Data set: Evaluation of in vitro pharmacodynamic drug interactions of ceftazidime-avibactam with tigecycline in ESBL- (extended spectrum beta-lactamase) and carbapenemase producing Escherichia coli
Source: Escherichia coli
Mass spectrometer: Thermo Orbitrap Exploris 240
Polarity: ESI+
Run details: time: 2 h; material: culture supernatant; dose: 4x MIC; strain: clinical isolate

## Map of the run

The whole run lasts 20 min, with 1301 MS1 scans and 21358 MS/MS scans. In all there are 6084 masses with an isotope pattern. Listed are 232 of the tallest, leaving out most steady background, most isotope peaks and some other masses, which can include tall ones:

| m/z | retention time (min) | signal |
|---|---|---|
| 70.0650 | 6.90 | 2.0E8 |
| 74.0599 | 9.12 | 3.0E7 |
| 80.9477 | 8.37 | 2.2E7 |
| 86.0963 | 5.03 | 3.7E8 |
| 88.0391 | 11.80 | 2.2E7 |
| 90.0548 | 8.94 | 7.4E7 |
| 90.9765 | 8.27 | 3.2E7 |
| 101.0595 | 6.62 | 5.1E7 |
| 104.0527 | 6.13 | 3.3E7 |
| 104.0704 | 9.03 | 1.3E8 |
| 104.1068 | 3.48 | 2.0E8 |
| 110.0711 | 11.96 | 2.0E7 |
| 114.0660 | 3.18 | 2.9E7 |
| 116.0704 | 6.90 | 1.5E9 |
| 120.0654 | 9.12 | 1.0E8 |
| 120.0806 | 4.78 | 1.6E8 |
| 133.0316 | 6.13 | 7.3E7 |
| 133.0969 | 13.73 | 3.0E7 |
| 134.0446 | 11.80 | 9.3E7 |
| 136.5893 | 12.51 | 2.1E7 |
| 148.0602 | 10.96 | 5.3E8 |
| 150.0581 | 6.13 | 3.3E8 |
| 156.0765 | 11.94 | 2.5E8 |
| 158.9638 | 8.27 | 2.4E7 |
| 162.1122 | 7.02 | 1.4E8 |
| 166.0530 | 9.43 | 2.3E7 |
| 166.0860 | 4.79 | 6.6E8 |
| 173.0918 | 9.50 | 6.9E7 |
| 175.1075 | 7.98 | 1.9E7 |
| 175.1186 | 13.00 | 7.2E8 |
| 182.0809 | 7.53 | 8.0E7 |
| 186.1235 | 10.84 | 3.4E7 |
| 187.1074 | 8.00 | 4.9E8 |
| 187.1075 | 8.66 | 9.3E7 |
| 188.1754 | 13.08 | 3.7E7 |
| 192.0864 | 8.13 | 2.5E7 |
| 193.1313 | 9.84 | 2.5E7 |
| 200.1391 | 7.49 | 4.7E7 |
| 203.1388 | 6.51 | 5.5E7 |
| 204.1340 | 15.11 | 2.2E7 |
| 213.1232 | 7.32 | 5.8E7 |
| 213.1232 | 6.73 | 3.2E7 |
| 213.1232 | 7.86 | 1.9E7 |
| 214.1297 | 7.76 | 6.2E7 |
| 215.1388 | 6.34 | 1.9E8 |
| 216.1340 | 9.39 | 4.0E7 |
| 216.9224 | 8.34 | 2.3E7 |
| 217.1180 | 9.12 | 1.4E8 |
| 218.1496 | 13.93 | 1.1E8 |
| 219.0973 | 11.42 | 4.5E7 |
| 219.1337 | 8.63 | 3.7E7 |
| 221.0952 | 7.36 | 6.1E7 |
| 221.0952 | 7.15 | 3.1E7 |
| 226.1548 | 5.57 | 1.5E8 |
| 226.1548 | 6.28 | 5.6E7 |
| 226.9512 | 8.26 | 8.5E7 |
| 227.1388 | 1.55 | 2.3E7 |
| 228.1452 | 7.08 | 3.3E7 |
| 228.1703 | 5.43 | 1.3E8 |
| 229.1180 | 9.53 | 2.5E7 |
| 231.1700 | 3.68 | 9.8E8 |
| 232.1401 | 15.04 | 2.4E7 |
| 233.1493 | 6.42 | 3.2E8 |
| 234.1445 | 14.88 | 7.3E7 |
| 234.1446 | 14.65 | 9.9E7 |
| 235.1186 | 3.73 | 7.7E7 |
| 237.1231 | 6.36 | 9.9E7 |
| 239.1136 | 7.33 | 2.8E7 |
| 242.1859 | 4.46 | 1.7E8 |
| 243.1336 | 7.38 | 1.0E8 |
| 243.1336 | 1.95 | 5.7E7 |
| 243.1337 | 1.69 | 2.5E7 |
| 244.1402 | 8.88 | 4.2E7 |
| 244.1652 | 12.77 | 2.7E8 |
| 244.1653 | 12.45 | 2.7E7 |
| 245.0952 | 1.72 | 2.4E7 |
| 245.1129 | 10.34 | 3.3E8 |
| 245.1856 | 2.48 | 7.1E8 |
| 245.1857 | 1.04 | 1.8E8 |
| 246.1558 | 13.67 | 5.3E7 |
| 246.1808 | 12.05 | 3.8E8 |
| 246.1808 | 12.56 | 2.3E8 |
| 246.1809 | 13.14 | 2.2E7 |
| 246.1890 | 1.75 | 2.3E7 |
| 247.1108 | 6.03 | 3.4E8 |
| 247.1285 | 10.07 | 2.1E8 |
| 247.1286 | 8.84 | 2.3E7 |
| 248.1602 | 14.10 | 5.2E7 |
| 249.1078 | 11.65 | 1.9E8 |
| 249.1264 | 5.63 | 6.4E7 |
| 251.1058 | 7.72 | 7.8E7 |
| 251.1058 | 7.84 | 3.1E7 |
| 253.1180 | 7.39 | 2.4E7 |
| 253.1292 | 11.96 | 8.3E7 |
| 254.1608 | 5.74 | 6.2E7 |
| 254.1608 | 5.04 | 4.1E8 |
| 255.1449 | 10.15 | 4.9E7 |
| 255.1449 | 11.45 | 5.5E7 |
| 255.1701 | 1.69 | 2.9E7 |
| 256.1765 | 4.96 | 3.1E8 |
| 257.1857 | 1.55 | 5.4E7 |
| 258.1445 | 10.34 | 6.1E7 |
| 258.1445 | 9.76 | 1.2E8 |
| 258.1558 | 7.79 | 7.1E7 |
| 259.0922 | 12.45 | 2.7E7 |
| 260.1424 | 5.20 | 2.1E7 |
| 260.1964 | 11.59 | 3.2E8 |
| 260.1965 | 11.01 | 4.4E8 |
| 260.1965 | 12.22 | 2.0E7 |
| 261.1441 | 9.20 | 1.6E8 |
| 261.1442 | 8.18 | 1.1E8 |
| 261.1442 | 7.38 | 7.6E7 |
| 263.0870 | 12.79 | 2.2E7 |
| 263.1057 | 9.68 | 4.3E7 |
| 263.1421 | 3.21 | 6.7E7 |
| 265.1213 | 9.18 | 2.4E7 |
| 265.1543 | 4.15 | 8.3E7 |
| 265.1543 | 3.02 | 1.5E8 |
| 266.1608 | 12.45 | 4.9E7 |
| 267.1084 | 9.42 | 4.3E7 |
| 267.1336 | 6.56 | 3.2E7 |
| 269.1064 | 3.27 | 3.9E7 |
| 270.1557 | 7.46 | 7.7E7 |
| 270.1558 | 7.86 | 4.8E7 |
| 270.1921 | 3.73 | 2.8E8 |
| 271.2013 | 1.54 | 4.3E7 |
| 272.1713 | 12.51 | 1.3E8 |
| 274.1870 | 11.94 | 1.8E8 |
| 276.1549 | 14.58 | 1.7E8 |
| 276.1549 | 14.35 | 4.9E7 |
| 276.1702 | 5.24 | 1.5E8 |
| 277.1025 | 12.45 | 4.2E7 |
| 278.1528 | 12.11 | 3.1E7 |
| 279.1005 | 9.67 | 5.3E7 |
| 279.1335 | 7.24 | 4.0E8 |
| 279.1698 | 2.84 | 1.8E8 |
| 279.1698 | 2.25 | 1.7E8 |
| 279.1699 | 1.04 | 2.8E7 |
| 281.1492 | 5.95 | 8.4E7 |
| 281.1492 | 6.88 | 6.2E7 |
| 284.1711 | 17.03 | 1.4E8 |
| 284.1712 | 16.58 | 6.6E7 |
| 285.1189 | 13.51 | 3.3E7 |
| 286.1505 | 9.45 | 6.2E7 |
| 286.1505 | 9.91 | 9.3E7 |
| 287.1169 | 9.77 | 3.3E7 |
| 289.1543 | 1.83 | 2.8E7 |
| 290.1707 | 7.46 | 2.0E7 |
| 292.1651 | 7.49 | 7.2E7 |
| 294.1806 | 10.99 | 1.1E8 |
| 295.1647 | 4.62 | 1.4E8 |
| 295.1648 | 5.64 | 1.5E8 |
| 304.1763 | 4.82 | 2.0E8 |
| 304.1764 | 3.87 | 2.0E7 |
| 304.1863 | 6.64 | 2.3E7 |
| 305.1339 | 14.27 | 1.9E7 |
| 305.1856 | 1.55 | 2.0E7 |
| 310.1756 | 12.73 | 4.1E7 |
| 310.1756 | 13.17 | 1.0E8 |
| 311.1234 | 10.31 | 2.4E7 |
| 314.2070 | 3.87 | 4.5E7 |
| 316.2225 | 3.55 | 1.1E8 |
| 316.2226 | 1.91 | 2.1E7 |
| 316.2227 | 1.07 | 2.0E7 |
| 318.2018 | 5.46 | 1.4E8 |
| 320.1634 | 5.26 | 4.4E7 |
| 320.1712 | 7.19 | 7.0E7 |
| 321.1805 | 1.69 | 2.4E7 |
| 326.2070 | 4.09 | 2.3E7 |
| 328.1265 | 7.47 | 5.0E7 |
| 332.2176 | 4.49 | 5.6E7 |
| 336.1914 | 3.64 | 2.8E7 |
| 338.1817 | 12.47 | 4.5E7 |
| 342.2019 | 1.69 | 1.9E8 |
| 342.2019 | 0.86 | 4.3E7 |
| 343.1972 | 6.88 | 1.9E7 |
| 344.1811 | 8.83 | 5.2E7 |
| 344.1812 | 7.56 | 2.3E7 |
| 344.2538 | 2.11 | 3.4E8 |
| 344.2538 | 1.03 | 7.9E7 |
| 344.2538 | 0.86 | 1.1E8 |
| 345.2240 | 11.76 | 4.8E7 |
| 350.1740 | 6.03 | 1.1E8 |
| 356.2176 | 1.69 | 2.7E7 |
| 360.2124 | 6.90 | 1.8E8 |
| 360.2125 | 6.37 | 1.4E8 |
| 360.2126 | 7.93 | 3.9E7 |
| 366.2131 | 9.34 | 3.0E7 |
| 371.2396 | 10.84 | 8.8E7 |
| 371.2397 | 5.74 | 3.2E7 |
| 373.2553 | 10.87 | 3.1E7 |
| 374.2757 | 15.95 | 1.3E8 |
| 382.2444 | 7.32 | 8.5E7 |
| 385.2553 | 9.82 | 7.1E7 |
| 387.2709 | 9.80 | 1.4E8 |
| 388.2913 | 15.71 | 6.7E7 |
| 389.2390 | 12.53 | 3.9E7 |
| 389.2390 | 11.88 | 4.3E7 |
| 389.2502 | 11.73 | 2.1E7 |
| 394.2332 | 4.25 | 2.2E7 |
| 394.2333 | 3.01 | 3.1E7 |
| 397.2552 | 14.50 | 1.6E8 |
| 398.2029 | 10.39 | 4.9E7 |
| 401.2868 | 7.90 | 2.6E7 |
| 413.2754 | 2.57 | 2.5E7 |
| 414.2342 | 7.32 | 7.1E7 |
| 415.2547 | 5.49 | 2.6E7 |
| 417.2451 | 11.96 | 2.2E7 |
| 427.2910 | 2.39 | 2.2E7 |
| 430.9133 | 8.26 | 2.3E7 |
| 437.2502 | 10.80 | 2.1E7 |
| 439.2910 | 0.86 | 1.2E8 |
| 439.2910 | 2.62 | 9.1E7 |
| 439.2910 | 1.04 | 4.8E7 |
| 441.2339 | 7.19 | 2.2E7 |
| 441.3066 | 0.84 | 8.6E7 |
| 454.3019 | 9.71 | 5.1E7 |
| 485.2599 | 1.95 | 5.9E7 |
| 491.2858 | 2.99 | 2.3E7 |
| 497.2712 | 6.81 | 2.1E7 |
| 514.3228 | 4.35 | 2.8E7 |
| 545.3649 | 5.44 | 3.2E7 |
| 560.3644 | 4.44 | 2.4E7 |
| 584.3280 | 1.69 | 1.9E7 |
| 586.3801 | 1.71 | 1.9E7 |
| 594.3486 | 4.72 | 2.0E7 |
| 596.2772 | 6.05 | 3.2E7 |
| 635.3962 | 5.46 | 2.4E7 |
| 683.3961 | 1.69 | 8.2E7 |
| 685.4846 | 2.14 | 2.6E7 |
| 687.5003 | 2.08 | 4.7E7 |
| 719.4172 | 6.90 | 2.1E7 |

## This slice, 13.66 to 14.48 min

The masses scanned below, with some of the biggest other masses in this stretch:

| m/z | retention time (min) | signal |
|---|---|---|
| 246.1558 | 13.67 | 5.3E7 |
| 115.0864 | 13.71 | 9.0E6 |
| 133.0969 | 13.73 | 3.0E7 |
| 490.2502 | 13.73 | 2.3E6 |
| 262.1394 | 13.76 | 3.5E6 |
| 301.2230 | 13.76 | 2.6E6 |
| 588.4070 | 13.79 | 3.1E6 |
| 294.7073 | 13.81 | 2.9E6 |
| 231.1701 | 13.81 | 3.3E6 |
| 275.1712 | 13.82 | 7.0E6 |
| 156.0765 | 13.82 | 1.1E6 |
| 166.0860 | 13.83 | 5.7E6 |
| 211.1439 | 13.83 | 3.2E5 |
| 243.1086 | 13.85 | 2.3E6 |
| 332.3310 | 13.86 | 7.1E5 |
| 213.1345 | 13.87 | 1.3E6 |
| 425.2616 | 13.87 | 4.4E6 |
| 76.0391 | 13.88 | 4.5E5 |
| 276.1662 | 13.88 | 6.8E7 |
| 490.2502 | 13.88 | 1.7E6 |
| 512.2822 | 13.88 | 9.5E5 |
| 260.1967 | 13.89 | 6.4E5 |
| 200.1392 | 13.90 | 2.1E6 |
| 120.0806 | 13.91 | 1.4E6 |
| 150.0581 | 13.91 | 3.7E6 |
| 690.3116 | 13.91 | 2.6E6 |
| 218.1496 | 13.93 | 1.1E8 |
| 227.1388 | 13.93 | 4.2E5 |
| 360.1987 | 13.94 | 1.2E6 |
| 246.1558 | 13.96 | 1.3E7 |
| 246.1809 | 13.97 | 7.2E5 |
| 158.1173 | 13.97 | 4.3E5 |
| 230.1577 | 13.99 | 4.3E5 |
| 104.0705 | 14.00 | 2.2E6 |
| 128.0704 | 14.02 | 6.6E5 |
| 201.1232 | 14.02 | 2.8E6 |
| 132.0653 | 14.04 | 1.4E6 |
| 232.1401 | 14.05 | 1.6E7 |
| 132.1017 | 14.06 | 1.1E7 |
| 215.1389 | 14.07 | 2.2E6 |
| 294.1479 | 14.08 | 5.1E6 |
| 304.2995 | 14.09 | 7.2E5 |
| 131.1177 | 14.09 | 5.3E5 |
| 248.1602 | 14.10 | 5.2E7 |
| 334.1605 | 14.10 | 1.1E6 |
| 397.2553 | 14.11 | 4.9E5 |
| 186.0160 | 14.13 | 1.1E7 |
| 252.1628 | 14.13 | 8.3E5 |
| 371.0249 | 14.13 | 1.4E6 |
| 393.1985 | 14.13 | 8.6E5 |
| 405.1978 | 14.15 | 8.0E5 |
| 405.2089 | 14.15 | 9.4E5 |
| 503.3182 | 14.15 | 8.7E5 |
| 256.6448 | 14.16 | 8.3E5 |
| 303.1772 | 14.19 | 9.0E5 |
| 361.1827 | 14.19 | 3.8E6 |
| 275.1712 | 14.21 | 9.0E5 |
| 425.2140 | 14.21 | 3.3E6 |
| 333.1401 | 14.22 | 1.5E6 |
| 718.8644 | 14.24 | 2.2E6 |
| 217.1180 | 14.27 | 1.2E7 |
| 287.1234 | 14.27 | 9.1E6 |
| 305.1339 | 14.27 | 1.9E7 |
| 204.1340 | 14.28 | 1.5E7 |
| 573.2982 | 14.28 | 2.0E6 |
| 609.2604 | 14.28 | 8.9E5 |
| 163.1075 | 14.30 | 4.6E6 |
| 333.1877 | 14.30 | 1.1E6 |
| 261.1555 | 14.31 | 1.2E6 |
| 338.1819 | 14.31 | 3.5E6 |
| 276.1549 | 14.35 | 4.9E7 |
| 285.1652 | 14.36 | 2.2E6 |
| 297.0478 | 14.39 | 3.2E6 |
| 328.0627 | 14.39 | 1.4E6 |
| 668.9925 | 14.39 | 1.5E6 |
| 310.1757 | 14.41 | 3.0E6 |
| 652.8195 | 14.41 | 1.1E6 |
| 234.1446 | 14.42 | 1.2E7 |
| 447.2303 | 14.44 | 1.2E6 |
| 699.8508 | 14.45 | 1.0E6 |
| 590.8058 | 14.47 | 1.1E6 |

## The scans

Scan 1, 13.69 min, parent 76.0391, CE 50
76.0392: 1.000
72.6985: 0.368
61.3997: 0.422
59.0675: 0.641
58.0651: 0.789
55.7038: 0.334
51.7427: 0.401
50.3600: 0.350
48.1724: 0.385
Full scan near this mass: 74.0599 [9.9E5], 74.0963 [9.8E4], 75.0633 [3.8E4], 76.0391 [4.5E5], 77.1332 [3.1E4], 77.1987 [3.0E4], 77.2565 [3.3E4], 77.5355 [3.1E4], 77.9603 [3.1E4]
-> Best ion formula, uncertain: C2H6NO2+. Some main peaks are unassigned, so the spectrum may be mixed.

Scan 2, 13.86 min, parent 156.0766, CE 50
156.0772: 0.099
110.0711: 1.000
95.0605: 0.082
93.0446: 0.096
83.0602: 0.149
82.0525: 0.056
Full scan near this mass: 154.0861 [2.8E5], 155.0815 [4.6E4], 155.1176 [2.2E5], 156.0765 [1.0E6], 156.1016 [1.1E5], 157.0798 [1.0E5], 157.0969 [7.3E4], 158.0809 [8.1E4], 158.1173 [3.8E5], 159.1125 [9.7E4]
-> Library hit: histidine; C6H9N3O2; [M+H]+; NC(Cc1cnc[nH]1)C(=O)O. Class: Organic acids and derivatives / Carboxylic acids and derivatives.
Assigned peaks:
  83.0602: C4H7N2+ (*Cc1cnc[nH]1)
  93.0446: C5H5N2+
  95.0605: C5H7N2+
  110.0711: C5H8N3+ histidine immonium
  156.0772: C6H10N3O2+ (precursor)

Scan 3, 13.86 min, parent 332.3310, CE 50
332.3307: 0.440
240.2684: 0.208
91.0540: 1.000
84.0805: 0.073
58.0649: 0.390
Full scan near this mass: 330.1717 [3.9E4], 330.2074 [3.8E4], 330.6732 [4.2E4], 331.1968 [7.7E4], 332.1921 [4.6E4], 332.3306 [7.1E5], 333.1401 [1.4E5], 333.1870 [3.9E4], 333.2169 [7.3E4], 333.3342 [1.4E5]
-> Ion formula C23H42N+; adduct and structure open. Likely class: Benzene and substituted derivatives.
Assigned peaks:
  58.0649: C3H8N+
  84.0805: C5H10N+
  91.0540: C7H7+
  240.2684: C16H34N+
  332.3307: C23H42N+ (precursor)

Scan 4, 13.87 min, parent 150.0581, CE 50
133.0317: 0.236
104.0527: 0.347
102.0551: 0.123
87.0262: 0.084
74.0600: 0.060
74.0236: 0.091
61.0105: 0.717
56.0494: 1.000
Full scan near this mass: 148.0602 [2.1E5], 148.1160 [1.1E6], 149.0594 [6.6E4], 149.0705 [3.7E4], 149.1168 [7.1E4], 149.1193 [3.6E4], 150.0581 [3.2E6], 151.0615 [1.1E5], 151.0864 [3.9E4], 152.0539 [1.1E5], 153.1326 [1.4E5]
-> C5H11NO2S, seen as [M+H]+. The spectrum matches Methionine, C(CSC)C(N)C(=O)O (MSI level 2).
Assigned peaks:
  56.0494: C3H6N+
  61.0105: C2H5S+
  74.0236: C2H4NO2+
  74.0600: C3H8NO+
  87.0262: C4H7S+
  102.0551: C4H8NO2+
  104.0527: C4H10NS+
  133.0317: C5H9O2S+

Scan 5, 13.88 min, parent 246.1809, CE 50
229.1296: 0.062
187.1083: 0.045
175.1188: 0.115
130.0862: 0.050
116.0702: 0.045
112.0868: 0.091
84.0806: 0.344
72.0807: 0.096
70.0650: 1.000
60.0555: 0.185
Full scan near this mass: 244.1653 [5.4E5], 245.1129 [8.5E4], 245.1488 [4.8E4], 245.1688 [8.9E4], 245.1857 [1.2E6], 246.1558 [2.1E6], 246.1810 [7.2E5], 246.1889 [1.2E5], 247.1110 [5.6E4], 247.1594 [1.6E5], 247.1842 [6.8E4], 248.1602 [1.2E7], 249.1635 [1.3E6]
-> Ion formula C11H24N3O3+; adduct and structure open. Likely class: Carboxylic acids and derivatives.
Assigned peaks:
  70.0650: C4H8N+
  72.0807: C4H10N+
  84.0806: C5H10N+
  112.0868: C5H10N3+
  116.0702: C5H10NO2+
  130.0862: C6H12NO2+
  187.1083: C8H15N2O3+

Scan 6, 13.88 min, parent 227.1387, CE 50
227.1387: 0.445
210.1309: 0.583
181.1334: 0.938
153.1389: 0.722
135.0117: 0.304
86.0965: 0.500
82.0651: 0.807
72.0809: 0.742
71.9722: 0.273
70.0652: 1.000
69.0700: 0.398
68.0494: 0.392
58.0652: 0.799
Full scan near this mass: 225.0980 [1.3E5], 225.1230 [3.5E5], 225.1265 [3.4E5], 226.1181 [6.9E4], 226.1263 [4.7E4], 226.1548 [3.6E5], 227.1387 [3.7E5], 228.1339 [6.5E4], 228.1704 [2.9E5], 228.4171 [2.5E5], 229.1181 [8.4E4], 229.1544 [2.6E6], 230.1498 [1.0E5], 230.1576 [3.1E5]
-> Likely formula C11H18N2O3 ([M+H]+, ion C11H19N2O3+).
Assigned peaks:
  58.0652: C3H8N+
  68.0494: C4H6N+
  69.0700: C5H9+
  70.0652: C4H8N+
  72.0809: C4H10N+
  82.0651: C5H8N+
  86.0965: C5H12N+
  153.1389: C9H17N2+
  181.1334: C10H17N2O+
  227.1387: C11H19N2O3+ (precursor)
Candidates for C11H18N2O3 [M+H]+, with the chance of each:
  12% cyclo(L-Leu-L-4-Hyp), CC(C)CC1NC(=O)C2CC(O)CN2C1=O
  10% CC(C)CC1NC(=O)C2C(O)CCN2C1=O
  7% CCC(C)C1NC(=O)C2C(O)CCN2C1=O
  4% CCC(C)C1NC(=O)C2CCC(O)N2C1=O
  4% Staphyloamide A, CCC(C)C1NC(=O)C2(O)CCCN2C1=O
  63% not listed

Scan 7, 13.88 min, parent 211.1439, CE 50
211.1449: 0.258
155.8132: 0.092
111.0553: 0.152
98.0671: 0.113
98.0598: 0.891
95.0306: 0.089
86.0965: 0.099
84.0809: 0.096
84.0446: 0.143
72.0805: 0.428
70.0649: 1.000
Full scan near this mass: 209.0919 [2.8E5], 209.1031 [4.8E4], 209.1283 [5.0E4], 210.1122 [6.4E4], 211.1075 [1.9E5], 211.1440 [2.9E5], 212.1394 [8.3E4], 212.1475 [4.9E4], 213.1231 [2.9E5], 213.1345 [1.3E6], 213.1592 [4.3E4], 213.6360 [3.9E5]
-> Ion formula C11H19N2O2+; adduct and structure open. Likely class: Carboxylic acids and derivatives. May be an in-source fragment.
Assigned peaks:
  70.0649: C4H8N+
  72.0805: C4H10N+
  84.0446: C4H6NO+
  84.0809: C5H10N+
  86.0965: C5H12N+
  98.0598: C5H8NO+
  111.0553: C5H7N2O+
  211.1449: C11H19N2O2+ (precursor)

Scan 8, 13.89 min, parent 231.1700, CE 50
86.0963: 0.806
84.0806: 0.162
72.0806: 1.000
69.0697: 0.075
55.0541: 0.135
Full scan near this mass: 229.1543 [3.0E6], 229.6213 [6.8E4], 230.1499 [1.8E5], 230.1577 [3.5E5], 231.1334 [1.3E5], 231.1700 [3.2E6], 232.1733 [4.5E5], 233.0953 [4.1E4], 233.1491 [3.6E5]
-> Putatively ValylIsoleucine (C11H22N2O3, [M+H]+): CCC(C)C(NC(=O)C(N)C(C)C)C(=O)O Stereochemistry is not determined. (Organic acids and derivatives > Carboxylic acids and derivatives).
Assigned peaks:
  55.0541: C4H7+
  72.0806: C4H10N+
  84.0806: C5H10N+
  86.0963: C5H12N+

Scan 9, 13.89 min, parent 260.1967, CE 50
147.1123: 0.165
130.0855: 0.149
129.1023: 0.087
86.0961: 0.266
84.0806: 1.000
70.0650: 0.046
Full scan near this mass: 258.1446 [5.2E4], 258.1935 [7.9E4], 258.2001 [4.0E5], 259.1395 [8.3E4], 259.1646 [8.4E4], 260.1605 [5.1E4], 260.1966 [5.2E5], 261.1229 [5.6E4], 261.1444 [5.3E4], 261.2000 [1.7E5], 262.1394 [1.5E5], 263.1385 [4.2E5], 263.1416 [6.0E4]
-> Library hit: H-Lys-Leu-OH; C12H25N3O3; [M+H]+; CC(C)CC(NC(=O)C(N)CCCCN)C(=O)O. Alternative with the same formula: isoleucyl-lysine (CCC(C)C(N)C(=O)NC(CCCCN)C(=O)O).
Assigned peaks:
  84.0806: C5H10N+
  86.0961: C5H12N+
  129.1023: C6H13N2O+
  130.0855: C6H12NO2+
  147.1123: C6H15N2O2+

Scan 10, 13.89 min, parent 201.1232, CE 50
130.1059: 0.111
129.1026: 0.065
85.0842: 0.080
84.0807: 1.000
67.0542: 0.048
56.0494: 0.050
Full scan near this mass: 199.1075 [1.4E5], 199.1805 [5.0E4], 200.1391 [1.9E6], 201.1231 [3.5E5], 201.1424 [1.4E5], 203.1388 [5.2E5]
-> Ion formula C9H17N2O3+; adduct and structure open. Likely class: Carboxylic acids and derivatives.
Assigned peaks:
  56.0494: C3H6N+
  67.0542: C5H7+
  84.0807: C5H10N+
  129.1026: C6H13N2O+

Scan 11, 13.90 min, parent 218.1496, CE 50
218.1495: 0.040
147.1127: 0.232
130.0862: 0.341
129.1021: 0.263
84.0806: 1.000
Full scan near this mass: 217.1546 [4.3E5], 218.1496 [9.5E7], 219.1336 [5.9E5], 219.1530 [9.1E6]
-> Ion formula C9H20N3O3+; adduct and structure open.
Assigned peaks:
  84.0806: C5H10N+
  129.1021: C6H13N2O+
  130.0862: C6H12NO2+
  147.1127: C6H15N2O2+
  218.1495: C9H20N3O3+ (precursor)

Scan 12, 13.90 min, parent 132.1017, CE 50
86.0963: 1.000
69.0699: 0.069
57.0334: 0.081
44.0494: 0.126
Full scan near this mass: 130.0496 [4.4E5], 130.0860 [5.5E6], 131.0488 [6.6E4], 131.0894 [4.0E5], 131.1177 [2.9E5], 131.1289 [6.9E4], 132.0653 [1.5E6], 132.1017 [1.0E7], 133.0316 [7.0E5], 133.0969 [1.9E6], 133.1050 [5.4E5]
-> Level 3: C6H13NO2 | [M+H]+ | Leucine or isomer | CC(C)CC(N)C(=O)O The isomer Norleucine (CCCCC(N)C(=O)O) fits about as well.
Assigned peaks:
  44.0494: C2H6N+
  69.0699: C5H9+
  86.0963: C5H12N+

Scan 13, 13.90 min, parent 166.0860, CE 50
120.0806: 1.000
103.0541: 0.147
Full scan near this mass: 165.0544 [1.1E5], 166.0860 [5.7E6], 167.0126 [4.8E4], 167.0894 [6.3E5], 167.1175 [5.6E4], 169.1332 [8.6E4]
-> Level 2: Phenylalanine | C9H11NO2 | [M+H]+ | NC(Cc1ccccc1)C(=O)O. (Organic acids and derivatives > Carboxylic acids and derivatives).
Assigned peaks:
  103.0541: C8H7+
  120.0806: C8H10N+

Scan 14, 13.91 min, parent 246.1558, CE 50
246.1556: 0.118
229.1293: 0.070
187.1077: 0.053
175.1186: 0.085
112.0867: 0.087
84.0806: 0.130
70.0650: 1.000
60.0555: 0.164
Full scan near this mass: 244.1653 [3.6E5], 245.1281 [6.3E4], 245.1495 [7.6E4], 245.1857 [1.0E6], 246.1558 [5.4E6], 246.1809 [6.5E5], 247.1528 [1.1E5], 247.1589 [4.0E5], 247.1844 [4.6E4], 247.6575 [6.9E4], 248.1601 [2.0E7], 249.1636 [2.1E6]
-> Level 3: related to the [M+H]+ ion of 2-(2-amino-5-carbamimidamidopentanamido)-3-methylpentanoic acid, CCC(C)C(NC(=O)C(N)CCCN=C(N)N)C(=O)O, with -C3H6 (-42.0470 Da). So [M+H]+ of C9H19N5O3. The scaffold is a hypothesis.
Assigned peaks:
  70.0650: C4H8N+
  84.0806: C5H10N+
  112.0867: C5H10N3+
  175.1186: C6H15N4O2+
  187.1077: C8H15N2O3+
  229.1293: C9H17N4O3+
  246.1556: C9H20N5O3+ (precursor)

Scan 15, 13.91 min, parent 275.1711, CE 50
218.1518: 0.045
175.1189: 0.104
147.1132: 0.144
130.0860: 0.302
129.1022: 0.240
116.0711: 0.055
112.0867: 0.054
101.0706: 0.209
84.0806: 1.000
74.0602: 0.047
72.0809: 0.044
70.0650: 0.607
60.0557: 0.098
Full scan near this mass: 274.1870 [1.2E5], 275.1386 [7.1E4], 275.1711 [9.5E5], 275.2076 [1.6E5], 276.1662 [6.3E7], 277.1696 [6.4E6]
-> Likely formula C11H22N4O4 ([M+H]+, ion C11H23N4O4+).
Assigned peaks:
  70.0650: C4H8N+
  72.0809: C4H10N+
  74.0602: C3H8NO+
  84.0806: C5H10N+
  101.0706: C4H9N2O+
  112.0867: C5H10N3+
  116.0711: C5H10NO2+
  129.1022: C6H13N2O+
  130.0860: C6H12NO2+
  147.1132: C6H15N2O2+
  175.1189: C6H15N4O2+
Candidates for C11H22N4O4 [M+H]+, with the chance of each:
  31% glycylalanyllysine, CC(NC(=O)CN)C(=O)NC(CCCCN)C(=O)O
  69% not listed

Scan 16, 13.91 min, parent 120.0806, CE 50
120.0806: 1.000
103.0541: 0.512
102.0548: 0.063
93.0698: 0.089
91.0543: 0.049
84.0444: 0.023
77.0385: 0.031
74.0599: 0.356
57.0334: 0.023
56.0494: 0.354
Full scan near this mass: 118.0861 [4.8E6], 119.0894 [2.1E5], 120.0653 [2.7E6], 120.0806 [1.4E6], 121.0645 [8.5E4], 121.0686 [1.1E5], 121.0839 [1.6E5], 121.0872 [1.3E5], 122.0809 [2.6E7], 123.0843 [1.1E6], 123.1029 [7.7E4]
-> Ion formula C8H10N+; adduct and structure open. May be an in-source fragment.
Assigned peaks:
  56.0494: C3H6N+
  77.0385: C6H5+
  91.0543: C7H7+
  93.0698: C7H9+
  103.0541: C8H7+
  120.0806: C8H10N+ (precursor)

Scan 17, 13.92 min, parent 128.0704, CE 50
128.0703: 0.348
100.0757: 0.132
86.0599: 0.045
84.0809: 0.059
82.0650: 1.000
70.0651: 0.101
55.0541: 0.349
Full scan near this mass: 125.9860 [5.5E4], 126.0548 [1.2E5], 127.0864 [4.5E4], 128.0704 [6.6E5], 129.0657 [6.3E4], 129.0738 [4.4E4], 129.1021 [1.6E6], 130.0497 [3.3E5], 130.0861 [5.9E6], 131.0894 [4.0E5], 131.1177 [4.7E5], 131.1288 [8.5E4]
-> Ion formula C6H10NO2+; adduct and structure open.
Assigned peaks:
  55.0541: C4H7+
  70.0651: C4H8N+
  82.0650: C5H8N+
  84.0809: C5H10N+
  86.0599: C4H8NO+
  100.0757: C5H10NO+
  128.0703: C6H10NO2+ (precursor)

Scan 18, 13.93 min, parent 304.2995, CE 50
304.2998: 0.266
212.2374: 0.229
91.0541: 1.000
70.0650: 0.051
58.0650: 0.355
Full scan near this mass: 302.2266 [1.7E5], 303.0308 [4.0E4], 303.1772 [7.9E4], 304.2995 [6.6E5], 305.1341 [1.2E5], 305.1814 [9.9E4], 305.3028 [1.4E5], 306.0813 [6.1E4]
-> Ion formula C21H38N+; adduct and structure open. Likely class: Benzene and substituted derivatives.
Assigned peaks:
  58.0650: C3H8N+
  70.0650: C4H8N+
  91.0541: C7H7+
  212.2374: C14H30N+
  304.2998: C21H38N+ (precursor)

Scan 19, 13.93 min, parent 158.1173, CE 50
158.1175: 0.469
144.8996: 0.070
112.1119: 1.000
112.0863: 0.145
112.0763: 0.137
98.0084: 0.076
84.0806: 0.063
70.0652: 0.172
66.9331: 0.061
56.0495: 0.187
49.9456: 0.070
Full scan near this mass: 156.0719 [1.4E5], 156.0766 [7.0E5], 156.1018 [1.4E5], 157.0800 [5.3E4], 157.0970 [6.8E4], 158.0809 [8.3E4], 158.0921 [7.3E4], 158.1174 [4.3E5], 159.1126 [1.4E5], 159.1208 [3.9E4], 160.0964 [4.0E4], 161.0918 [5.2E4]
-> Likely formula C8H15NO2 ([M+H]+, ion C8H16NO2+). Likely class: Carboxylic acids and derivatives.
Assigned peaks:
  56.0495: C3H6N+
  70.0652: C4H8N+
  84.0806: C5H10N+
  112.0763: C6H10NO+
  112.1119: C7H14N+
  158.1175: C8H16NO2+ (precursor)

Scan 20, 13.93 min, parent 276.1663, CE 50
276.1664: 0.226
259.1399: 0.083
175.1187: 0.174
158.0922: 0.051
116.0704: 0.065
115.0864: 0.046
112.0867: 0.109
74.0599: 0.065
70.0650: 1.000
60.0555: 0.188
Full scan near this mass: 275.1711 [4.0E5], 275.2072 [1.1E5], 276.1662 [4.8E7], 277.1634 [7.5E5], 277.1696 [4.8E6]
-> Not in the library, but it fragments like Valylarginine (CC(C)C(N)C(=O)NC(CCCN=C(N)N)C(=O)O) offset by +1.9793 = +O -CH2. Likely C10H21N5O4, observed as [M+H]+. The scaffold is a hypothesis.
Assigned peaks:
  70.0650: C4H8N+
  74.0599: C3H8NO+
  112.0867: C5H10N3+
  115.0864: C5H11N2O+
  116.0704: C5H10NO2+
  158.0922: C6H12N3O2+
  175.1187: C6H15N4O2+
  259.1399: C10H19N4O4+
  276.1664: C10H22N5O4+ (precursor)

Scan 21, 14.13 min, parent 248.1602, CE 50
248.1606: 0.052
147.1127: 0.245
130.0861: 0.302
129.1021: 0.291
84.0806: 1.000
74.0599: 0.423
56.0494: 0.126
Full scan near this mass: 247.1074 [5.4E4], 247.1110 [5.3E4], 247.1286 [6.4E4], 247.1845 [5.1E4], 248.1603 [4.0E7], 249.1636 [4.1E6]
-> Likely Thr-Lys, CC(O)C(N)C(=O)NC(CCCCN)C(=O)O or a close isomer (C10H21N3O4, [M+H]+). Likely class: Carboxylic acids and derivatives.
Assigned peaks:
  56.0494: C3H6N+
  74.0599: C3H8NO+
  84.0806: C5H10N+
  129.1021: C6H13N2O+
  130.0861: C6H12NO2+
  147.1127: C6H15N2O2+
  248.1606: C10H22N3O4+ (precursor)

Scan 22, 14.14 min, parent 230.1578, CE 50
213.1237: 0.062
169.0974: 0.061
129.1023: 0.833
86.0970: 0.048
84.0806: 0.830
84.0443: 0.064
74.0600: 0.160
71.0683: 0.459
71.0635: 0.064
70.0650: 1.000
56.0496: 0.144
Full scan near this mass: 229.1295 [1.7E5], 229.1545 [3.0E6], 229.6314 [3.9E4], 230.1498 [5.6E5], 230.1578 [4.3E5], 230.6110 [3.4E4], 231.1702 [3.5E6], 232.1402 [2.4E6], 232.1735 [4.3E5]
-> Ion formula C11H21N2O3+; adduct and structure open. What was isolated is the M+1 isotope of that ion. The spectrum may be mixed.

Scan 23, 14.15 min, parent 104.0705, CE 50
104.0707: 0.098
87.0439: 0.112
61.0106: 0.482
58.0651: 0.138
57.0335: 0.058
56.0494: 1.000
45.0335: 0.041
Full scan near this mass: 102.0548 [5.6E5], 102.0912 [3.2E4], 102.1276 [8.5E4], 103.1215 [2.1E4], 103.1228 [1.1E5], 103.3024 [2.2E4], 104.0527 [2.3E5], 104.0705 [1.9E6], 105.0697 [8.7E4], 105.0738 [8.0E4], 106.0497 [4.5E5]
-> Likely formula C4H9NO2 ([M+H]+, ion C4H10NO2+).
Assigned peaks:
  45.0335: C2H5O+
  56.0494: C3H6N+
  57.0335: C3H5O+
  58.0651: C3H8N+
  87.0439: C4H7O2+
  104.0707: C4H10NO2+ (precursor)
Candidates for C4H9NO2 [M+H]+, with the chance of each:
  11% (3-aminooxetan-3-yl)methanol, NC1(CO)COC1
  89% not listed

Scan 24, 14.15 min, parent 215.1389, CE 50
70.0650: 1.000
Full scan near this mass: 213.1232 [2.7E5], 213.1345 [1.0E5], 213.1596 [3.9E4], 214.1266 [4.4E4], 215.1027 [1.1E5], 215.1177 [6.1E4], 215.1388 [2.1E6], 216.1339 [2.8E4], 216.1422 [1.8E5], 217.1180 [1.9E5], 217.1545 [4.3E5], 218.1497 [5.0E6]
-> Likely H-Pro-Val-OH, CC(C)C(NC(=O)C1CCCN1)C(=O)O or a close isomer (C10H18N2O3, [M+H]+). Likely class: Carboxylic acids and derivatives.
Assigned peaks:
  70.0650: C4H8N+

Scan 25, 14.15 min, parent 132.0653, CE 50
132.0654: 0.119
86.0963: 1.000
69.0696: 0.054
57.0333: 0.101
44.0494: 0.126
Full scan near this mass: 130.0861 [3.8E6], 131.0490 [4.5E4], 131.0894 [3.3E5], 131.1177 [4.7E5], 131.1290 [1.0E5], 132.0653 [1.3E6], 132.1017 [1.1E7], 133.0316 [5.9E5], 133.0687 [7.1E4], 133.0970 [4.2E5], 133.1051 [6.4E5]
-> Ion formula C5H10NO3+; adduct and structure open. Some main peaks are unassigned, so the spectrum may be mixed. The spectrum may be mixed.

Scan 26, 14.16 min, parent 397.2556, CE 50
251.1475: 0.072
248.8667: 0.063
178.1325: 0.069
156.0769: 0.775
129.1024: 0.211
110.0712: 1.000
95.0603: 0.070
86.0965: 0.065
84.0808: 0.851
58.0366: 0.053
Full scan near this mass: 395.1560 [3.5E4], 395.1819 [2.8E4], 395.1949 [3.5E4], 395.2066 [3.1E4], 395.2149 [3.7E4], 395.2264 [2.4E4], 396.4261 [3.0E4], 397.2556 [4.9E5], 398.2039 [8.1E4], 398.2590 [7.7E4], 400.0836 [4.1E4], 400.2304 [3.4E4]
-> [M+H]+ of C18H32N6O4; a weak lead is CC(C)CC(NC(=O)C(Cc1cnc[nH]1)NC(=O)C(N)CCCCN)C(=O)O or something close to it. Likely class: Polypeptides.
Assigned peaks:
  84.0808: C5H10N+
  86.0965: C5H12N+
  95.0603: C5H7N2+
  110.0712: C5H8N3+
  129.1024: C6H13N2O+
  156.0769: C6H10N3O2+

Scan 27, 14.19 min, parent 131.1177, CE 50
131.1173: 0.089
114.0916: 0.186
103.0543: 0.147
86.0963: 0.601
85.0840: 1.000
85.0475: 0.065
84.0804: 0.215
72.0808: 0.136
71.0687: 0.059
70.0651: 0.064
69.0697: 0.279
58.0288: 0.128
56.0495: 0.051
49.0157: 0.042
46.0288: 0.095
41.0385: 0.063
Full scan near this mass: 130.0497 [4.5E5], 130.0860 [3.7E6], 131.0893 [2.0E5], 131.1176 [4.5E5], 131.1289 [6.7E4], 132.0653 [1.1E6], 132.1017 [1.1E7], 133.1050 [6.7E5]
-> Ion formula C6H15N2O+; adduct and structure open.
Assigned peaks:
  41.0385: C3H5+
  46.0288: CH4NO+
  56.0495: C3H6N+
  58.0288: C2H4NO+
  69.0697: C5H9+
  70.0651: C4H8N+
  72.0808: C4H10N+
  84.0804: C5H10N+
  86.0963: C5H12N+
  114.0916: C6H12NO+
  131.1173: C6H15N2O+ (precursor)

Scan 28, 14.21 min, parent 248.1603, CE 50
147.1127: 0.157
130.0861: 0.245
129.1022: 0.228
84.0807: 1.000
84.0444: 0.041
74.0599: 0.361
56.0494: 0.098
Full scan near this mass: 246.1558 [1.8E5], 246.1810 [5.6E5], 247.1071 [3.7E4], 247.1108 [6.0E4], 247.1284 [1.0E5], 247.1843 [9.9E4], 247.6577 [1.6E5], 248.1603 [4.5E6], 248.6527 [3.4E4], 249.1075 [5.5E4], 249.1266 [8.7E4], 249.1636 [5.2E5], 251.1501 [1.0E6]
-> Likely Thr-Lys, CC(O)C(N)C(=O)NC(CCCCN)C(=O)O or a close isomer (C10H21N3O4, [M+H]+).
Assigned peaks:
  56.0494: C3H6N+
  74.0599: C3H8NO+
  84.0444: C4H6NO+
  84.0807: C5H10N+
  129.1022: C6H13N2O+
  130.0861: C6H12NO2+
  147.1127: C6H15N2O2+

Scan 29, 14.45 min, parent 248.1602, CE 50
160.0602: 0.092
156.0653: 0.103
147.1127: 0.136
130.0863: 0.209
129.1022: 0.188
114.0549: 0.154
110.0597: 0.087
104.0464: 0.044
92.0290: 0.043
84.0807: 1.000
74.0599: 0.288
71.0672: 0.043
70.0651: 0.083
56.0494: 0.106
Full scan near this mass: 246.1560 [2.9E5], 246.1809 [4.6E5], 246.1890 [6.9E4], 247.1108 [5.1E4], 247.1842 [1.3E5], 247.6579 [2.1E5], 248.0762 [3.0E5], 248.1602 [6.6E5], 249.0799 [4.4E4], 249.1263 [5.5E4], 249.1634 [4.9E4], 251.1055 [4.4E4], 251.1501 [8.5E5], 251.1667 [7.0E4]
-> Likely Thr-Lys, CC(O)C(N)C(=O)NC(CCCCN)C(=O)O or a close isomer (C10H21N3O4, [M+H]+). Likely class: Carboxylic acids and derivatives.
Assigned peaks:
  56.0494: C3H6N+
  70.0651: C4H8N+
  74.0599: C3H8NO+
  84.0807: C5H10N+
  110.0597: C6H8NO+
  114.0549: C5H8NO2+
  129.1022: C6H13N2O+
  130.0863: C6H12NO2+
  147.1127: C6H15N2O2+
  156.0653: C7H10NO3+
  160.0602: C6H10NO4+

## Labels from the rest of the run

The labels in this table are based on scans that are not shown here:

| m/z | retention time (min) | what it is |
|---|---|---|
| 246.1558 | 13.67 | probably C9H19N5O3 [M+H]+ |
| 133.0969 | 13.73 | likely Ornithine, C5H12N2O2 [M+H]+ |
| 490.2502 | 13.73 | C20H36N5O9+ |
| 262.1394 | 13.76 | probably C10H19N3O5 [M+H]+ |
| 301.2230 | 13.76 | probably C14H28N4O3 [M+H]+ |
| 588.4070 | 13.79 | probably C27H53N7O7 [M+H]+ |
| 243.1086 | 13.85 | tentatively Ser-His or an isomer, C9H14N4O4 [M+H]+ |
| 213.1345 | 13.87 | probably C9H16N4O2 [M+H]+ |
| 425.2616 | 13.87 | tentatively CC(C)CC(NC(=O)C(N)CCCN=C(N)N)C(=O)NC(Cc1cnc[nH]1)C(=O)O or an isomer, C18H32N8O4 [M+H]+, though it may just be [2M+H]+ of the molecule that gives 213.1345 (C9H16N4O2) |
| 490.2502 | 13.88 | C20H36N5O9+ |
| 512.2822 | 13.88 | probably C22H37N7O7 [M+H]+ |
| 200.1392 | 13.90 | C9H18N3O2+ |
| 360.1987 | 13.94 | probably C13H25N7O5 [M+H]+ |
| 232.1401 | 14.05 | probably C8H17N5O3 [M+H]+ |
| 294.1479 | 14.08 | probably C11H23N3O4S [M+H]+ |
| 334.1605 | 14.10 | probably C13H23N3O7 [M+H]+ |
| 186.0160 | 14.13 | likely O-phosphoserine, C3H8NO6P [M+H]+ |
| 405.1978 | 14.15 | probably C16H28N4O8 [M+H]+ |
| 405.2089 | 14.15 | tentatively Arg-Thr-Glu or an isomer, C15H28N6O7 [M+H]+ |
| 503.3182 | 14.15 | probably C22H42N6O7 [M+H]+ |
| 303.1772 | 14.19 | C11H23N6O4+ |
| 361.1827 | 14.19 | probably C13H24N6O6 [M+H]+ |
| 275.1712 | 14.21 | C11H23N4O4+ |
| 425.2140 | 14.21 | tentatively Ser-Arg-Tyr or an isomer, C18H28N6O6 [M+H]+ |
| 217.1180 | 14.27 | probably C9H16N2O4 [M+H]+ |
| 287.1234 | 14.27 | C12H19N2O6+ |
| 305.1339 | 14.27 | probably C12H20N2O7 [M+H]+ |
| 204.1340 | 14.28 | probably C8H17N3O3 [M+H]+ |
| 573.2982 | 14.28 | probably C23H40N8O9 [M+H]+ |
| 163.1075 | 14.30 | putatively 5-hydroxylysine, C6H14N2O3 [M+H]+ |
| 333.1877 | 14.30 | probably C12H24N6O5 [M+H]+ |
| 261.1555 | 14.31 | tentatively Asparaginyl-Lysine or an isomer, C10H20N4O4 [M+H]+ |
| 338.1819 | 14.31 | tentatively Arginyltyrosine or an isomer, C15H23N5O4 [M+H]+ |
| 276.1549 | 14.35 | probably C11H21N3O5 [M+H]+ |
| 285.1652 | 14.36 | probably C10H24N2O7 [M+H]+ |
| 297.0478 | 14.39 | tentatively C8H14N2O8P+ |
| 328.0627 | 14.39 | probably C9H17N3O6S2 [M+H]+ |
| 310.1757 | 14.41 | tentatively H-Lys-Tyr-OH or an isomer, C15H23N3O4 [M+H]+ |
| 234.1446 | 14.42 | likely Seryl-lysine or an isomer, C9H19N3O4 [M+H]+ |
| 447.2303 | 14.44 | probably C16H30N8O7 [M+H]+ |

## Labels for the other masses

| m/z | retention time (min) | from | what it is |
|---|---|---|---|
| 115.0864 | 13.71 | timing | probably [M+H-H2O]+ of the molecule that gives 133.0969 (likely Ornithine) |
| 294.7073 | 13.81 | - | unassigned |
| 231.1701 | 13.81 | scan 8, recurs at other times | putatively ValylIsoleucine or an isomer, C11H22N2O3 [M+H]+ (perhaps background, or a peak's tail) |
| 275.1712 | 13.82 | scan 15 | probably C11H22N4O4 [M+H]+ |
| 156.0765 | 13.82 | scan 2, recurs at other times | putatively histidine, C6H9N3O2 [M+H]+ (perhaps background, or a peak's tail) |
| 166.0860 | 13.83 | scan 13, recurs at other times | putatively Phenylalanine, C9H11NO2 [M+H]+ (perhaps background, or a peak's tail) |
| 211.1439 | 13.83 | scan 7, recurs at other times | C11H19N2O2+ (perhaps background, or a peak's tail) |
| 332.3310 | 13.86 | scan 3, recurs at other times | C23H42N+ (perhaps background, or a peak's tail) |
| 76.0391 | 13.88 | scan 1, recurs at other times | tentatively C2H6NO2+ (the spectrum may be mixed) (perhaps background, or a peak's tail) |
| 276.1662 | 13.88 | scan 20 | probably C10H21N5O4 [M+H]+ |
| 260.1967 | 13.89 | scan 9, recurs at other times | putatively H-Lys-Leu-OH or an isomer, C12H25N3O3 [M+H]+ (perhaps background, or a peak's tail) |
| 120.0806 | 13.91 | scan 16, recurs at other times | C8H10N+ (perhaps background, or a peak's tail) |
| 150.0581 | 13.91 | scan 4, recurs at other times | putatively Methionine, C5H11NO2S [M+H]+ (perhaps background, or a peak's tail) |
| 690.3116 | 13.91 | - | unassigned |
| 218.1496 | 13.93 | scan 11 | C9H20N3O3+ |
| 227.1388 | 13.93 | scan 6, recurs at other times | probably C11H18N2O3 [M+H]+ (perhaps background, or a peak's tail) |
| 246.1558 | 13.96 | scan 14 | probably C9H19N5O3 [M+H]+ |
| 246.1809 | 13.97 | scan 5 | C11H24N3O3+ |
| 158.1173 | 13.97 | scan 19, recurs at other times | probably C8H15NO2 [M+H]+ (perhaps background, or a peak's tail) |
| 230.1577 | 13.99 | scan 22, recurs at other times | perhaps an isotope peak of C11H21N2O3+ (perhaps background, or a peak's tail) |
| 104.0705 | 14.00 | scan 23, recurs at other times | probably C4H9NO2 [M+H]+ (perhaps background, or a peak's tail) |
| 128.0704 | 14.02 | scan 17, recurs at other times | C6H10NO2+ (perhaps background, or a peak's tail) |
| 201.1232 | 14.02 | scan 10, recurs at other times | C9H17N2O3+ (perhaps background, or a peak's tail) |
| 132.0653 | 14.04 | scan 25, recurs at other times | probably C5H10NO3+ (the spectrum may be mixed) (perhaps background, or a peak's tail) |
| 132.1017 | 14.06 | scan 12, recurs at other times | tentatively Leucine or an isomer, C6H13NO2 [M+H]+ (perhaps background, or a peak's tail) |
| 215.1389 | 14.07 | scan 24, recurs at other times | likely H-Pro-Val-OH or an isomer, C10H18N2O3 [M+H]+ (perhaps background, or a peak's tail) |
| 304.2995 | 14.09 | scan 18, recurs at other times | C21H38N+ (perhaps background, or a peak's tail) |
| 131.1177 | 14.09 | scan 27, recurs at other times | C6H15N2O+ (perhaps background, or a peak's tail) |
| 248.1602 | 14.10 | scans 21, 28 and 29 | likely Thr-Lys or an isomer, C10H21N3O4 [M+H]+ |
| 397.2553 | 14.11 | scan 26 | tentatively CC(C)CC(NC(=O)C(Cc1cnc[nH]1)NC(=O)C(N)CCCCN)C(=O)O or an isomer, C18H32N6O4 [M+H]+ |
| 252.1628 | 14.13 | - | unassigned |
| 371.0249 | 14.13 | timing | probably [2M+H]+ of the molecule that gives 186.0160 (likely O-phosphoserine) |
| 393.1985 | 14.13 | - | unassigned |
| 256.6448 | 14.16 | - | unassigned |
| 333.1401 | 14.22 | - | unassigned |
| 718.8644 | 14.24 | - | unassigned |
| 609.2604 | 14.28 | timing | probably [2M+H]+ of the molecule that gives 305.1339 (C12H20N2O7) |
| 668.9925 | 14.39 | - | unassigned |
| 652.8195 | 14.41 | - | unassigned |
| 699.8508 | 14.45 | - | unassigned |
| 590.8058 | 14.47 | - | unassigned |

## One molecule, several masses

- At 13.73 min, 2 masses probably come from one molecule, likely Ornithine (C5H12N2O2): 133.0969 [M+H]+ and 115.0864 [M+H-H2O]+.
- At 14.13 min, 2 masses probably come from one molecule, likely O-phosphoserine (C3H8NO6P): 186.0160 [M+H]+ and 371.0249 [2M+H]+.
- At 14.27 min, 2 masses probably come from one molecule, C12H20N2O7: 305.1339 [M+H]+ and 609.2604 [2M+H]+.